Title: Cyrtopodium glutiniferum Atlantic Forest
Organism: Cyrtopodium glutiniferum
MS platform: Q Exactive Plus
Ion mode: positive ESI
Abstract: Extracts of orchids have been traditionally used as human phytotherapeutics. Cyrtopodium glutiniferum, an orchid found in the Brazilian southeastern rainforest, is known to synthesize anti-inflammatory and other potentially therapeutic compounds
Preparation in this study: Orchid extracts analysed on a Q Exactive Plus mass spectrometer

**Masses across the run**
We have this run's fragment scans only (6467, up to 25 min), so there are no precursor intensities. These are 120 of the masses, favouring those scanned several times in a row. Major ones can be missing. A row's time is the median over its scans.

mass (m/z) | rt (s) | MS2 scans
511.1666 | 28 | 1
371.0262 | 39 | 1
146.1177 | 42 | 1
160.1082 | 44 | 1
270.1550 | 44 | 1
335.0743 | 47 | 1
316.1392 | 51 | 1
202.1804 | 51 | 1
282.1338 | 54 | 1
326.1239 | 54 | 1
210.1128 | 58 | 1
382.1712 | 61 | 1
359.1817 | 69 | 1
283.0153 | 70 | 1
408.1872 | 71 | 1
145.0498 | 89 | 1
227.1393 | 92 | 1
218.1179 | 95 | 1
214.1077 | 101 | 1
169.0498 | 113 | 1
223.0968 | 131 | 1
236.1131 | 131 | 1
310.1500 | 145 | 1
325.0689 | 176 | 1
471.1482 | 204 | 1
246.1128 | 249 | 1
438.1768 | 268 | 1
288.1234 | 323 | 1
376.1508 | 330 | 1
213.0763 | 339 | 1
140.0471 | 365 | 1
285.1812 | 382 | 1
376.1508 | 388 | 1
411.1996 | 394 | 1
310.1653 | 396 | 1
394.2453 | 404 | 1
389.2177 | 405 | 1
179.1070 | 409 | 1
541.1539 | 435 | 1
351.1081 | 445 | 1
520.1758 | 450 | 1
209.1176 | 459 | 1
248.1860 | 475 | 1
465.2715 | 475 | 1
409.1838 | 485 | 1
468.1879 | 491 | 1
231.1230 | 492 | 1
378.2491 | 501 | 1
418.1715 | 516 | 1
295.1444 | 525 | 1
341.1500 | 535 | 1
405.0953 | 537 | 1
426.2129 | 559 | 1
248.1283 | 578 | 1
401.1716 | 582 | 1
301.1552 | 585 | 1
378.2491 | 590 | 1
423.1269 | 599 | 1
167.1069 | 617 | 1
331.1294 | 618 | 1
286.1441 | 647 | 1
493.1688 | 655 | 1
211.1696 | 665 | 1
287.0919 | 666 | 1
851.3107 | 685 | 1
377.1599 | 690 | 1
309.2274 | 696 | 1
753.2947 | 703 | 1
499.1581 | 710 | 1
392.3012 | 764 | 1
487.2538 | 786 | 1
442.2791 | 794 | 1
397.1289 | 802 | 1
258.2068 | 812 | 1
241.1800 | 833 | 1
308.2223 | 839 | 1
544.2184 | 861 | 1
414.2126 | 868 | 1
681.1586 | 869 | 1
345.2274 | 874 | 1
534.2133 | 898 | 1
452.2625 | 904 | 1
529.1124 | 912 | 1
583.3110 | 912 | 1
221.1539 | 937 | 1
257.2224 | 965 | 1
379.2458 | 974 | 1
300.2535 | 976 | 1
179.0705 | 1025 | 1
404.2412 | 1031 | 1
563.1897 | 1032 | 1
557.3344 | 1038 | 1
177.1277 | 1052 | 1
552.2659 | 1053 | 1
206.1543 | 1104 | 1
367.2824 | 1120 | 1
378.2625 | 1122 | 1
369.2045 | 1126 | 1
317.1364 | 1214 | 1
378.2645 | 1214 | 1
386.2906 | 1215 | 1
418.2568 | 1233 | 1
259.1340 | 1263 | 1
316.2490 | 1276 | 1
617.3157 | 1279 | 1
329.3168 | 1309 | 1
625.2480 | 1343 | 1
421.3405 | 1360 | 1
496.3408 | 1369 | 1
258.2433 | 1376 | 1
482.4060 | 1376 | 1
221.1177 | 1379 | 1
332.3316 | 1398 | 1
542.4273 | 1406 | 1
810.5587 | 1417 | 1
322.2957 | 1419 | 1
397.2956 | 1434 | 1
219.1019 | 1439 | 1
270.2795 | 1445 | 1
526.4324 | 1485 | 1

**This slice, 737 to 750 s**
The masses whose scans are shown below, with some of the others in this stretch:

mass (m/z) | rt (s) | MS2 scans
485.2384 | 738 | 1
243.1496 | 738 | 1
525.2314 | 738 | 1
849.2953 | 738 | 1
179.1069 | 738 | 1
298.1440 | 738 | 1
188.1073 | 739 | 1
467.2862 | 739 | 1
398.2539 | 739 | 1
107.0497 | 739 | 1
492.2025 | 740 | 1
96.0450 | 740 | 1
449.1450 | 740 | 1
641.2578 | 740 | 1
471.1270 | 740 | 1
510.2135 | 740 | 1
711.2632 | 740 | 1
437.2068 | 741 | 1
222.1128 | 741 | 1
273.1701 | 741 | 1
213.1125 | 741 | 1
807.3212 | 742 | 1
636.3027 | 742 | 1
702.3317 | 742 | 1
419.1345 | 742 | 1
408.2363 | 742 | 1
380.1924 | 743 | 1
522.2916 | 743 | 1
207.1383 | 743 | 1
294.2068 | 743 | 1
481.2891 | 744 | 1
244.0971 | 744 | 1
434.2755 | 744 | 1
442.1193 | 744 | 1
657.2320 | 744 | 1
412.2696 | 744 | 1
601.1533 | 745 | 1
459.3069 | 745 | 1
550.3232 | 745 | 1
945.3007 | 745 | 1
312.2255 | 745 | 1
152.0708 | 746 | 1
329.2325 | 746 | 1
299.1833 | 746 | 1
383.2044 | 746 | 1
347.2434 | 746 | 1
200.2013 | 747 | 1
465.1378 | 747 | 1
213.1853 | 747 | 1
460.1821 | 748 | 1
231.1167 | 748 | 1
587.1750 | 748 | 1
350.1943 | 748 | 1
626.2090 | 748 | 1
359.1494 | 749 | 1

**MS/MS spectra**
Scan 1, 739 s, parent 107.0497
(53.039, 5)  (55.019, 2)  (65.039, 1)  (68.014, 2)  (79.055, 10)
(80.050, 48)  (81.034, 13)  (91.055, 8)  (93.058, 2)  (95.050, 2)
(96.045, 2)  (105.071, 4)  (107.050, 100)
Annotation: The ion is C7H7O+.

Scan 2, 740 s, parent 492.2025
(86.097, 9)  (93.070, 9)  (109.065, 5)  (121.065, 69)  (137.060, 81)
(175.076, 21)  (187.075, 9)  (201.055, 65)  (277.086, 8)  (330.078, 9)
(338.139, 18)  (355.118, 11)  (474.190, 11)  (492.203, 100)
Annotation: The ion is C28H30NO7+. Confidence 0.99.
Assigned peaks:
  492.203 precursor
  355.118 C20H19O6+
  330.078 C20H12NO4+
  201.055 C12H9O3+
  187.075 C12H11O2+
  175.076 C11H11O2+
  137.060 C8H9O2+
  121.065 C8H9O+
  109.065 C7H9O+
  93.070 C7H9+
  86.097 C5H12N+

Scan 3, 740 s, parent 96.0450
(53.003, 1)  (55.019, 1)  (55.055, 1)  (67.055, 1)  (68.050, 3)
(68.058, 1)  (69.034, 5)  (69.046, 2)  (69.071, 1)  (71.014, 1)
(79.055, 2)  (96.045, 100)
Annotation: Mass differences fit HCN to 69.034, CO to 68.050. No confident formula. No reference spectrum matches.

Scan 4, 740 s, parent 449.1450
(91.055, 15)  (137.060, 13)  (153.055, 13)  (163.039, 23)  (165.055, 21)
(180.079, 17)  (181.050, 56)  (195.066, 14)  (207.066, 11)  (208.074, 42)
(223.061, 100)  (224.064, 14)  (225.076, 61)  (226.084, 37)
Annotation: The ion is C22H25O10+. Confidence 1.00. Likely class: Organooxygen compounds.
Assigned peaks:
  225.076 C11H13O5+
  223.061 C11H11O5+
  208.074 C11H12O4+•
  207.066 C11H11O4+
  195.066 C10H11O4+
  181.050 C9H9O4+
  180.079 C10H12O3+•
  165.055 C9H9O3+
  163.039 C9H7O3+
  153.055 C8H9O3+
  137.060 C8H9O2+
  91.055 C7H7+

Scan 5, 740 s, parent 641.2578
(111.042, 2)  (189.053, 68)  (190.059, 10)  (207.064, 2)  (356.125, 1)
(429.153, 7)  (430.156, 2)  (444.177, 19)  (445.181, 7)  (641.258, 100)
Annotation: Ion C32H42NaO12+, likely [M+Na]+ of C32H42O12; structure open. Confidence 0.99. Likely class: Dibenzylbutane lignans.
Assigned peaks:
  641.258 precursor
  444.177 C22H29NaO8+•
  429.153 C21H26NaO8+
  189.053 C9H10NaO3+
Chance of each structure for C32H42O12 [M+Na]+:
  19% COc1cc(C(O)C(CO)Oc2c(OC)cc(CC(CO)C(CO)Cc3cc(OC)c(O)c(OC)c3)cc2OC)ccc1O (in silico)
  81% other

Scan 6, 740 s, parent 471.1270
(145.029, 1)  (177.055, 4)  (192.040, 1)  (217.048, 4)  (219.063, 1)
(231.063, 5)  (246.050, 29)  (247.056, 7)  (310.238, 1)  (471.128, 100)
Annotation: Ion C22H24NaO10+, likely [M+Na]+ of C22H24O10; structure open. Confidence 0.89.
Assigned peaks:
  471.128 precursor
  246.050 C11H11NaO5+•
  231.063 C11H12NaO4+
  219.063 C10H12NaO4+
  217.048 C10H10NaO4+
  177.055 C10H9O3+
  145.029 C9H5O2+

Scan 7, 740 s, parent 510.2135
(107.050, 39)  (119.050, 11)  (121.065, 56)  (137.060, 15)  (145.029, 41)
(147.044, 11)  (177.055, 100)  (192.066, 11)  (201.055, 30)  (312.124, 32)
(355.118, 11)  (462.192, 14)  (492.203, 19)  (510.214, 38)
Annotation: Likely Erythro-canabisine H, COc1cc(C(O)C(CO)Oc2ccc(C=CC(=O)NCCc3ccc(O)cc3)cc2OC)ccc1O (C28H31NO8, [M+H]+). Confidence 0.73. Likely class: Lignan glycosides.
Assigned peaks:
  510.214 precursor
  492.203 C28H30NO7+ (H2O lost)
  462.192 C27H28NO6+ (CH4O2 lost)
  312.124 C18H18NO4+ (piece *Oc1ccc(C=CC(=O)NCCc2ccc(O)cc2)cc1OC)
  201.055 C12H9O3+
  192.066 C10H10NO3+
  177.055 C10H9O3+ feruloyl acylium
  147.044 C9H7O2+ coumaroyl acylium
  145.029 C9H5O2+
  137.060 C8H9O2+
  121.065 C8H9O+ (piece *CCc1ccc(O)cc1)
  119.050 C8H7O+
  107.050 C7H7O+ hydroxybenzyl
Chance of each structure for C28H31NO8 [M+H]+:
  73% Erythro-canabisine H, COc1cc(C(O)C(CO)Oc2ccc(C=CC(=O)NCCc3ccc(O)cc3)cc2OC)ccc1O
  27% other

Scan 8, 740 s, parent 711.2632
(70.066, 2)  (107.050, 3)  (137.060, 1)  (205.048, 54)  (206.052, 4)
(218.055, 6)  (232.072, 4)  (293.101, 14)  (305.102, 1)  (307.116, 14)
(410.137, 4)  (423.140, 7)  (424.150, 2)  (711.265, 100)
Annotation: Ion C35H44NaO14+, likely [M+Na]+ of C35H44O14; structure open. Confidence 0.84.
Assigned peaks:
  711.265 precursor
  293.101 C13H18NaO6+
  218.055 C10H11NaO4+•
  205.048 C9H10NaO4+
  107.050 C7H7O+

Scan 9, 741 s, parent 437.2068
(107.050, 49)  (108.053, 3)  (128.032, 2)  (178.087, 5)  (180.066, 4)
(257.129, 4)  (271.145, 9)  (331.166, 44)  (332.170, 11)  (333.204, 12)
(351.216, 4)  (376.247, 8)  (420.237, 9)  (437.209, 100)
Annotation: Fragments with one fitting formula: 107.050 C7H7O+. Formula candidates: C17H33N4O7S+ 0.08. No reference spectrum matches.

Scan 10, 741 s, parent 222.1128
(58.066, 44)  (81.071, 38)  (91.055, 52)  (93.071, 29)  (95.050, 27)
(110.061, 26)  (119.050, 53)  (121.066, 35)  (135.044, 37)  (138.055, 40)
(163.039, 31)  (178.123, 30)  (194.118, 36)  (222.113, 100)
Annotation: Tentative composition C12H16NO3+. Confidence 0.89.
Assigned peaks:
  222.113 precursor
  194.118 C11H16NO2+ (CO lost)
  178.123 C11H16NO+ (CO2 lost)
  163.039 C9H7O3+ (C3H9N lost)
  138.055 C7H8NO2+ (C5H8O lost)
  135.044 C8H7O2+ (C4H9NO lost)
  121.066 C8H9O+
  119.050 C8H7O+
  110.061 C6H8NO+
  95.050 C6H7O+
  93.071 C7H9+
  91.055 C7H7+
  81.071 C6H9+
  58.066 C3H8N+

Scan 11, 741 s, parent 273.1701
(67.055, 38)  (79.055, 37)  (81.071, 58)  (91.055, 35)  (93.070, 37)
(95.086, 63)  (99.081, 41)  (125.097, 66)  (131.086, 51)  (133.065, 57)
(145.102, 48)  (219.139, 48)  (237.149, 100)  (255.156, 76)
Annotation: Ion C14H25O5+, likely [M+H]+ of C14H24O5; structure open. Confidence 0.92.
Assigned peaks:
  219.139 C14H19O2+ (3 H2O lost)
  145.102 C11H13+
  133.065 C9H9O+
  131.086 C10H11+
  125.097 C8H13O+
  99.081 C6H11O+
  95.086 C7H11+
  93.070 C7H9+
  91.055 C7H7+
  81.071 C6H9+
  79.055 C6H7+
  67.055 C5H7+

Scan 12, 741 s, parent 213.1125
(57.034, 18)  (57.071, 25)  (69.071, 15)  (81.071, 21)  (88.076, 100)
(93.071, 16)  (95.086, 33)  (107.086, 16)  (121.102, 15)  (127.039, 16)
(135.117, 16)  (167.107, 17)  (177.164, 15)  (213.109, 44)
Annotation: The ion is C11H17O4+. Confidence 0.98.
Assigned peaks:
  167.107 C10H15O2+ (CH2O2 lost)
  135.117 C10H15+ (CH2O4 lost)
  127.039 C6H7O3+ (C5H10O lost)
  121.102 C9H13+ (C2H4O4 lost)
  107.086 C8H11+
  95.086 C7H11+
  93.071 C7H9+
  81.071 C6H9+
  69.071 C5H9+
  57.071 C4H9+
  57.034 C3H5O+

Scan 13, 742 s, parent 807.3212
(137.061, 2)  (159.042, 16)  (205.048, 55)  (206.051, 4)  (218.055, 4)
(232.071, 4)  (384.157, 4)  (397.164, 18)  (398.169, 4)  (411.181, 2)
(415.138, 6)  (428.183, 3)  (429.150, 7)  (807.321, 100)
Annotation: Tentative composition C41H52NaO15+. Confidence 0.70.
Assigned peaks:
  807.321 precursor
  429.150 C30H21O3+
  415.138 C20H24NaO8+
  397.164 C21H26NaO6+
  205.048 C9H10NaO4+
  159.042 C8H8NaO2+
Chance of each structure for C41H52O15 [M+Na]+:
  10% COc1cc(CC(CO)C(CO)Cc2ccc(OC(CO)C(O)c3cc(OC)c(OC(CO)C(O)c4ccc(O)c(OC)c4)c(OC)c3)c(OC)c2)ccc1O (in silico)
  90% other

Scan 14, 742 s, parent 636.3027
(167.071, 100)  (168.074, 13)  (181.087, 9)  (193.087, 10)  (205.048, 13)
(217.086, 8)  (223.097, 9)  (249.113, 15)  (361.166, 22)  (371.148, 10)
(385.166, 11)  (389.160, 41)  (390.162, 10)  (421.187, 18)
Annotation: Elutes with scan 5, and together they fit one molecule, C32H42O12, as [M+Na]+ there and [M+NH4]+ here. That would make the ion C32H46NO12+.
Assigned peaks:
  421.187 C22H29O8+
  389.160 C21H25O7+
  385.166 C22H25O6+
  361.166 C20H25O6+
  249.113 C14H17O4+
  223.097 C12H15O4+
  193.087 C11H13O3+
  181.087 C10H13O3+
  167.071 C9H11O3+
Chance of each structure for C32H42O12 [M+NH4]+:
  10% COc1cc(C(O)C(CO)Oc2c(OC)cc(CC(CO)C(CO)Cc3cc(OC)c(O)c(OC)c3)cc2OC)ccc1O (in silico)
  90% other

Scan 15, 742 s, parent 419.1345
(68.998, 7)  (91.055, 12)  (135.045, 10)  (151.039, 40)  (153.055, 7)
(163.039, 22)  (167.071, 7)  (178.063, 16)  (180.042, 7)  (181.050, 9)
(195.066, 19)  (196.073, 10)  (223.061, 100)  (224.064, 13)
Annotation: The ion is C21H23O9+. Confidence 1.00.
Assigned peaks:
  223.061 C11H11O5+
  196.073 C10H12O4+•
  195.066 C10H11O4+
  181.050 C9H9O4+
  178.063 C10H10O3+•
  167.071 C9H11O3+
  163.039 C9H7O3+
  153.055 C8H9O3+
  151.039 C8H7O3+
  135.045 C8H7O2+
  91.055 C7H7+
  68.998 C3HO2+

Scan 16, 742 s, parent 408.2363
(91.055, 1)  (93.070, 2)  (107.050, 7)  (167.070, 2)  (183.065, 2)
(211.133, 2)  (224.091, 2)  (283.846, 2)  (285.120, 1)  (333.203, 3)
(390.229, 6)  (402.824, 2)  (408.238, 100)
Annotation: Tentative composition C20H35NNaO6+. A better scan would help confirm this. Confidence 0.82.
Assigned peaks:
  408.238 precursor
  224.091 C9H15NNaO4+
  211.133 C12H19O3+
  183.065 C9H11O4+
  167.070 C9H11O3+
  107.050 C7H7O+
  93.070 C7H9+
  91.055 C7H7+

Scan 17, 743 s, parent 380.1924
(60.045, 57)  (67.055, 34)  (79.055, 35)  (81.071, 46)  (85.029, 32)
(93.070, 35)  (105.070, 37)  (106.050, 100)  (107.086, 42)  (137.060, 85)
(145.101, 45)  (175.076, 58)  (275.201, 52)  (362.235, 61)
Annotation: Fragments with one fitting formula: 145.101 C11H13+, 107.086 C8H11+, 106.050 C3H8NO3+, 105.070 C8H9+, 93.070 C7H9+, 85.029 C4H5O2+, 81.071 C6H9+, 79.055 C6H7+, 67.055 C5H7+. No confident formula. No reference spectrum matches.

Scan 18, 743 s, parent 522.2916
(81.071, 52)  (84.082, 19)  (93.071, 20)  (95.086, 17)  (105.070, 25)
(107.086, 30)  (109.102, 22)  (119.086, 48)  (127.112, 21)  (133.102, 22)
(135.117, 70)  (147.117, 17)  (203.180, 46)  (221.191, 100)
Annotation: The ion is C24H44NO11+. Confidence 0.95.
Assigned peaks:
  221.191 C15H25O+
  203.180 C15H23+
  147.117 C11H15+
  135.117 C10H15+
  133.102 C10H13+
  127.112 C8H15O+
  119.086 C9H11+
  109.102 C8H13+
  107.086 C8H11+
  105.070 C8H9+
  95.086 C7H11+
  93.071 C7H9+
  81.071 C6H9+

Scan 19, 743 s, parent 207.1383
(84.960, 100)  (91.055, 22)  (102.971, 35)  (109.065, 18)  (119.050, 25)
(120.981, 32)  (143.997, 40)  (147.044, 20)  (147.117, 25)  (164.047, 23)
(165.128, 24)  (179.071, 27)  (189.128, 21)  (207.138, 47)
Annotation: The ion is C13H19O2+.

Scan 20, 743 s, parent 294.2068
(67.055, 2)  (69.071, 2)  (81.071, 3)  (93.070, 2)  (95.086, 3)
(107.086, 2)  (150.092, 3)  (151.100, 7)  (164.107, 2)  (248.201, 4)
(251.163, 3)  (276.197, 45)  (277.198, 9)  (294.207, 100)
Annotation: Ion C17H28NO3+, likely [M+H]+ of C17H27NO3; structure open. Confidence 0.93.
Assigned peaks:
  294.207 precursor
  276.197 C17H26NO2+ (H2O lost)
  248.201 C16H26NO+ (CH2O2 lost)
  164.107 C10H14NO+
  151.100 C9H13NO+•
  150.092 C9H12NO+
  107.086 C8H11+
  95.086 C7H11+
  93.070 C7H9+
  81.071 C6H9+
  67.055 C5H7+

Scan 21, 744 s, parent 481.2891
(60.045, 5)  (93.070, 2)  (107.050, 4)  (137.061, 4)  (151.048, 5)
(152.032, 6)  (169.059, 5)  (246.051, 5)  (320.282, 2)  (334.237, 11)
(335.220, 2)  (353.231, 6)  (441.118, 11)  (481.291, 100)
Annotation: Ion C23H42N2NaO7+, likely [M+Na]+ of C23H42N2O7; structure open. Confidence 0.96. Likely class: Carboxylic acids and derivatives.
Assigned peaks:
  481.291 precursor
  353.231 C18H34NaO5+
  335.220 C18H32NaO4+
  334.237 C18H33NNaO3+
  320.282 C17H38NO4+
  169.059 C5H10N2NaO3+
  152.032 C5H7NNaO3+
  151.048 C5H8N2NaO2+
  137.061 C8H9O2+
  107.050 C7H7O+
  93.070 C7H9+
  60.045 C2H6NO+

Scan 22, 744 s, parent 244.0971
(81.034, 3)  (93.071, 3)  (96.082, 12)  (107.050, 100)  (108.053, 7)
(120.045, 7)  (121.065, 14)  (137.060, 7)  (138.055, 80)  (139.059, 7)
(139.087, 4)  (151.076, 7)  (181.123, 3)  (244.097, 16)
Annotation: Ion C14H14NO3+, likely [M+H]+ of C14H13NO3; structure open. Confidence 0.98.
Assigned peaks:
  244.097 precursor
  151.076 C9H11O2+ (C5H3NO lost)
  138.055 C7H8NO2+
  137.060 C8H9O2+
  121.065 C8H9O+
  120.045 C7H6NO+
  107.050 C7H7O+
  96.082 C6H10N+
Chance of each structure for C14H13NO3 [M+H]+:
  5% (4-hydroxyphenyl)methyl 4-aminobenzoate, Nc1ccc(C(=O)OCc2ccc(O)cc2)cc1
  4% 4-[(2-hydroxyphenyl)methylamino]benzoic acid, O=C(O)c1ccc(NCc2ccccc2O)cc1
  4% 4-[(4-hydroxyphenyl)methylamino]benzoic acid, O=C(O)c1ccc(NCc2ccc(O)cc2)cc1
  87% other

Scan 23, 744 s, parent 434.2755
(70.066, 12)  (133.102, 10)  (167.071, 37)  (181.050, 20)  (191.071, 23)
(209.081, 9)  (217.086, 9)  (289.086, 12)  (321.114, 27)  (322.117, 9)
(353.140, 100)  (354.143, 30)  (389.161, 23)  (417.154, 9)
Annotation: Tentative composition C21H40NO8+. This ion alone may not settle the call. Much of the strong signal is not assigned to this ion.

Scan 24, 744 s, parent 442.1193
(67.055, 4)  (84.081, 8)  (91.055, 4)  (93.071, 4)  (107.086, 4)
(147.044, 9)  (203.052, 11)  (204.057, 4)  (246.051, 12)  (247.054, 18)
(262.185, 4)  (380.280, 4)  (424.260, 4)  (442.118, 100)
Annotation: Fragments with one fitting formula: 107.086 C8H11+, 93.071 C7H9+, 91.055 C7H7+, 84.081 C5H10N+, 67.055 C5H7+. Possible markers: 91.055 (benzyl or tropylium), 84.081 (lysine or pipecolate immonium). No confident formula. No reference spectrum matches.

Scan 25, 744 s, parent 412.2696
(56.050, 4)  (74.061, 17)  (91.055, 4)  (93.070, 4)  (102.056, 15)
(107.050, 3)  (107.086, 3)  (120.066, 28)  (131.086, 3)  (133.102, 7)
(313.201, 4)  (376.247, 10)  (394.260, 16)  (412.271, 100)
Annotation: The ion is C22H38NO6+. Confidence 0.98.
Assigned peaks:
  412.271 precursor
  394.260 C22H36NO5+ (H2O lost)
  133.102 C10H13+
  131.086 C10H11+
  120.066 C4H10NO3+
  107.086 C8H11+
  107.050 C7H7O+
  102.056 C4H8NO2+
  93.070 C7H9+
  91.055 C7H7+
  74.061 C3H8NO+
  56.050 C3H6N+

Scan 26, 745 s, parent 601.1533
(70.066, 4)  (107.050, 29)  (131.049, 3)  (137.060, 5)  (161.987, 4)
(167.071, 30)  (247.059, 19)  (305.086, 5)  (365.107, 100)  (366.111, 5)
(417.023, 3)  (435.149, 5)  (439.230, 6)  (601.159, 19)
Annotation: Ion C27H30NaO14+, likely [M+Na]+ of C27H30O14; structure open. A better scan would help confirm this. Confidence 0.91.
Assigned peaks:
  601.159 precursor
  365.107 C12H22NaO11+
  305.086 C10H18NaO9+
  247.059 C11H12NaO5+
  167.071 C9H11O3+
  137.060 C8H9O2+
  107.050 C7H7O+

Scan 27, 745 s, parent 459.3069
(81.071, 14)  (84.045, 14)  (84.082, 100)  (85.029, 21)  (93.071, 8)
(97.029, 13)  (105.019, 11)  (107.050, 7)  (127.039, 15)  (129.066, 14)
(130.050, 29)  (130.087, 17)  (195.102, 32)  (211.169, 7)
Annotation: Elutes with scan 21, and together they fit one molecule, C23H42N2O7, as [M+Na]+ there and [M+H]+ here. The ion is then C23H43N2O7+.
Assigned peaks:
  195.102 C11H15O3+
  130.087 C6H12NO2+
  130.050 C5H8NO3+
  129.066 C5H9N2O2+
  127.039 C6H7O3+
  107.050 C7H7O+
  105.019 C3H5O4+
  97.029 C5H5O2+
  93.071 C7H9+
  85.029 C4H5O2+
  84.082 C5H10N+
  84.045 C4H6NO+
  81.071 C6H9+

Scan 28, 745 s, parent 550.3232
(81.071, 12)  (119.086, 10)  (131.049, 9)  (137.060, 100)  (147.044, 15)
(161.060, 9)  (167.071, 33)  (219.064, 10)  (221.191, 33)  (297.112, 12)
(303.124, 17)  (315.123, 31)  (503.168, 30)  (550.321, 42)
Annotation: Fragments with one fitting formula: 119.086 C9H11+, 81.071 C6H9+. No confident formula. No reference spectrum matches.

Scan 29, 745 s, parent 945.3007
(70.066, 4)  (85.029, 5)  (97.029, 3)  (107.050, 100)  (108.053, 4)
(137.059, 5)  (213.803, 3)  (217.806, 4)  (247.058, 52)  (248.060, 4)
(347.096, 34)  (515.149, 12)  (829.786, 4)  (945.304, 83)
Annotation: Fragments with one fitting formula: 107.050 C7H7O+, 85.029 C4H5O2+. No confident formula. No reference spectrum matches.

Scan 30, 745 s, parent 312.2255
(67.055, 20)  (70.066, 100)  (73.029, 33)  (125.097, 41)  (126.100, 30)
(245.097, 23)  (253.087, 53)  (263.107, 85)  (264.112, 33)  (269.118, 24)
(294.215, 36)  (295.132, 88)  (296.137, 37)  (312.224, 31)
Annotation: Mass differences fit H2O to 294.215. Fragments with one fitting formula: 73.029 C3H5O2+. No confident formula. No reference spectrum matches.

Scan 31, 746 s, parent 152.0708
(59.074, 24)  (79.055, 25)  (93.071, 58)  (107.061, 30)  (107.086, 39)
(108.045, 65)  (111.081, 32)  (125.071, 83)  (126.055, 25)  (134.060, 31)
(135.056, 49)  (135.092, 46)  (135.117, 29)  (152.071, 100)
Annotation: The ion is C8H10NO2+.

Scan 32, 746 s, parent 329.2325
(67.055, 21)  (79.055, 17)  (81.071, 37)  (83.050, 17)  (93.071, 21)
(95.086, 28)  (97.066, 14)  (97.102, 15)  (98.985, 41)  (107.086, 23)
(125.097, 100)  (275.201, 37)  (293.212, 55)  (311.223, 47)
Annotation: The ion is C18H33O5+. Confidence 0.98.
Assigned peaks:
  311.223 C18H31O4+ (H2O lost)
  293.212 C18H29O3+ (2 H2O lost)
  275.201 C18H27O2+ (3 H2O lost)
  125.097 C8H13O+
  107.086 C8H11+
  97.102 C7H13+
  97.066 C6H9O+
  95.086 C7H11+
  93.071 C7H9+
  83.050 C5H7O+
  81.071 C6H9+
  79.055 C6H7+
  67.055 C5H7+

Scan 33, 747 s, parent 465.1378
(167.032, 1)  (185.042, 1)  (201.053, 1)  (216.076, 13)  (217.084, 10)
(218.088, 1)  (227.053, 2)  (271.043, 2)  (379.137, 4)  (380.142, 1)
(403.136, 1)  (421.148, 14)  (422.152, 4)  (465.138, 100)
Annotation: Ion C20H26NaO11+, likely [M+Na]+ of C20H26O11; structure open. Confidence 0.94.
Assigned peaks:
  465.138 precursor
  421.148 C19H26NaO9+ (CO2 lost)
  379.137 C17H24NaO8+ (C3H2O3 lost)
  271.043 C9H12NaO8+
  217.084 C11H14NaO3+
  216.076 C11H13NaO3+•
  201.053 C10H10NaO3+
  185.042 C6H10NaO5+
  167.032 C6H8NaO4+
Chance of each structure for C20H26O11 [M+Na]+:
  18% CC=Cc1cc(OC)c(OC2OC(COC(=O)CC(=O)O)C(O)C(O)C2O)c(OC)c1 (in silico)
  82% other

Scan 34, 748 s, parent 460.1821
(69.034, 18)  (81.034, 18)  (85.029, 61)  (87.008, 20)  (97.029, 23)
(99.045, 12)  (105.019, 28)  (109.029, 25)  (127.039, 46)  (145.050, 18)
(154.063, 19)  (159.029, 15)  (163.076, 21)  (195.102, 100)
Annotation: Appears at about the same time as scan 33, and together they fit one molecule, C20H26O11, as [M+Na]+ there and [M+NH4]+ here. The ion is then C20H30NO11+.
Assigned peaks:
  195.102 C11H15O3+
  163.076 C10H11O2+
  159.029 C6H7O5+
  154.063 C8H10O3+•
  145.050 C6H9O4+
  127.039 C6H7O3+
  109.029 C6H5O2+
  105.019 C3H5O4+
  99.045 C5H7O2+
  97.029 C5H5O2+
  87.008 C3H3O3+
  85.029 C4H5O2+
  81.034 C5H5O+
  69.034 C4H5O+
Chance of each structure for C20H26O11 [M+NH4]+:
  11% C=CCc1cc(OC)c(OC2OC(COC(=O)CC(=O)O)C(O)C(O)C2O)c(OC)c1 (in silico)
  89% other

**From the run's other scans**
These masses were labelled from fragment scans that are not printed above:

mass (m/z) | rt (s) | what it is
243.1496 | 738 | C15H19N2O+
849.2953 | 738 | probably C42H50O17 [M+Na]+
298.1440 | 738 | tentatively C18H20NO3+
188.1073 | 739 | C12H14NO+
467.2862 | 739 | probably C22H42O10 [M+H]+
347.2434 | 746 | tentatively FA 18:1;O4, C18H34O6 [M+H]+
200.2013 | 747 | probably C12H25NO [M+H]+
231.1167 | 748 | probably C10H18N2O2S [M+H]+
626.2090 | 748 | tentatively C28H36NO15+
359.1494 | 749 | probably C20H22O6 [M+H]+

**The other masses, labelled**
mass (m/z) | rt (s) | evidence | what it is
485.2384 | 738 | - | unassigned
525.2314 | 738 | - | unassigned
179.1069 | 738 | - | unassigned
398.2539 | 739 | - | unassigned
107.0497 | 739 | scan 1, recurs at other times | probably C7H7O+ (perhaps background, or a peak's tail)
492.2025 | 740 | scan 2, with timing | probably [M+H-H2O]+ of the molecule that gives 510.2135 (likely Erythro-canabisine H)
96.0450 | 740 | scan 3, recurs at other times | unassigned (perhaps background, or a peak's tail)
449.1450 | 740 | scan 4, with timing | probably [M+H]+ of the molecule that gives 471.1270 (C22H24O10)
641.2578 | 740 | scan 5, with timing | probably [M+Na]+ of the molecule that gives 636.3027 (C32H42O12)
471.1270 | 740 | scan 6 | probably C22H24O10 [M+Na]+
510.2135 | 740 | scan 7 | likely Erythro-canabisine H, C28H31NO8 [M+H]+
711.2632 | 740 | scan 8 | probably C35H44O14 [M+Na]+
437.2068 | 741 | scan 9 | unassigned
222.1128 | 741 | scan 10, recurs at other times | tentatively C12H16NO3+ (perhaps background, or a peak's tail)
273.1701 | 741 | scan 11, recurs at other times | probably C14H24O5 [M+H]+ (perhaps background, or a peak's tail)
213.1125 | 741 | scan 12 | C11H17O4+
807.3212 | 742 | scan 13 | tentatively C41H52NaO15+
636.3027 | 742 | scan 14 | probably C32H42O12 [M+NH4]+
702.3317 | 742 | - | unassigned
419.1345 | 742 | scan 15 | C21H23O9+
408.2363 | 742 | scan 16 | tentatively C20H35NNaO6+
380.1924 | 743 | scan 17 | unassigned
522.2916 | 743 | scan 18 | C24H44NO11+
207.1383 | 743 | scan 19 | probably C13H19O2+
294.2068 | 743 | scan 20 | probably C17H27NO3 [M+H]+
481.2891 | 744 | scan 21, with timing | probably [M+Na]+ of the molecule that gives 459.3069 (C23H42N2O7)
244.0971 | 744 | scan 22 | probably C14H13NO3 [M+H]+
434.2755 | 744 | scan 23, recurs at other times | tentatively C21H40NO8+ (the spectrum may be mixed) (perhaps background, or a peak's tail)
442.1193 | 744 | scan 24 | unassigned
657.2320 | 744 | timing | probably [M+K]+ of the molecule that gives 636.3027 (C32H42O12)
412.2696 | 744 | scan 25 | C22H38NO6+
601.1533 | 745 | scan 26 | probably C27H30O14 [M+Na]+
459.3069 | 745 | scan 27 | probably C23H42N2O7 [M+H]+
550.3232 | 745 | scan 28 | unassigned
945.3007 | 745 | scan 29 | unassigned
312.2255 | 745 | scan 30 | unassigned
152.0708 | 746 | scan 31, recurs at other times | probably C8H10NO2+ (perhaps background, or a peak's tail)
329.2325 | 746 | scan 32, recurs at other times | C18H33O5+ (perhaps background, or a peak's tail)
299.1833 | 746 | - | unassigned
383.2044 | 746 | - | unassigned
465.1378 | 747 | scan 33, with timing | probably [M+Na]+ of the molecule that gives 460.1821 (C20H26O11)
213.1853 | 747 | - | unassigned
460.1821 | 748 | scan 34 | probably C20H26O11 [M+NH4]+
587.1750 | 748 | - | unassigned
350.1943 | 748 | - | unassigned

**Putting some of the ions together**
- At 740 s, 2 masses probably come from one molecule, C22H24O10: 471.1270 [M+Na]+ and 449.1450 [M+H]+.
- At 740 s, 2 masses probably come from one molecule, likely Erythro-canabisine H (C28H31NO8): 510.2135 [M+H]+ and 492.2025 [M+H-H2O]+.
- At 742 s, 3 masses probably come from one molecule, C32H42O12: 636.3027 [M+NH4]+, 641.2578 [M+Na]+ and 657.2320 [M+K]+.
- At 745 s, 2 masses probably come from one molecule, C23H42N2O7: 459.3069 [M+H]+ and 481.2891 [M+Na]+.
- At 748 s, 2 masses probably come from one molecule, C20H26O11: 460.1821 [M+NH4]+ and 465.1378 [M+Na]+.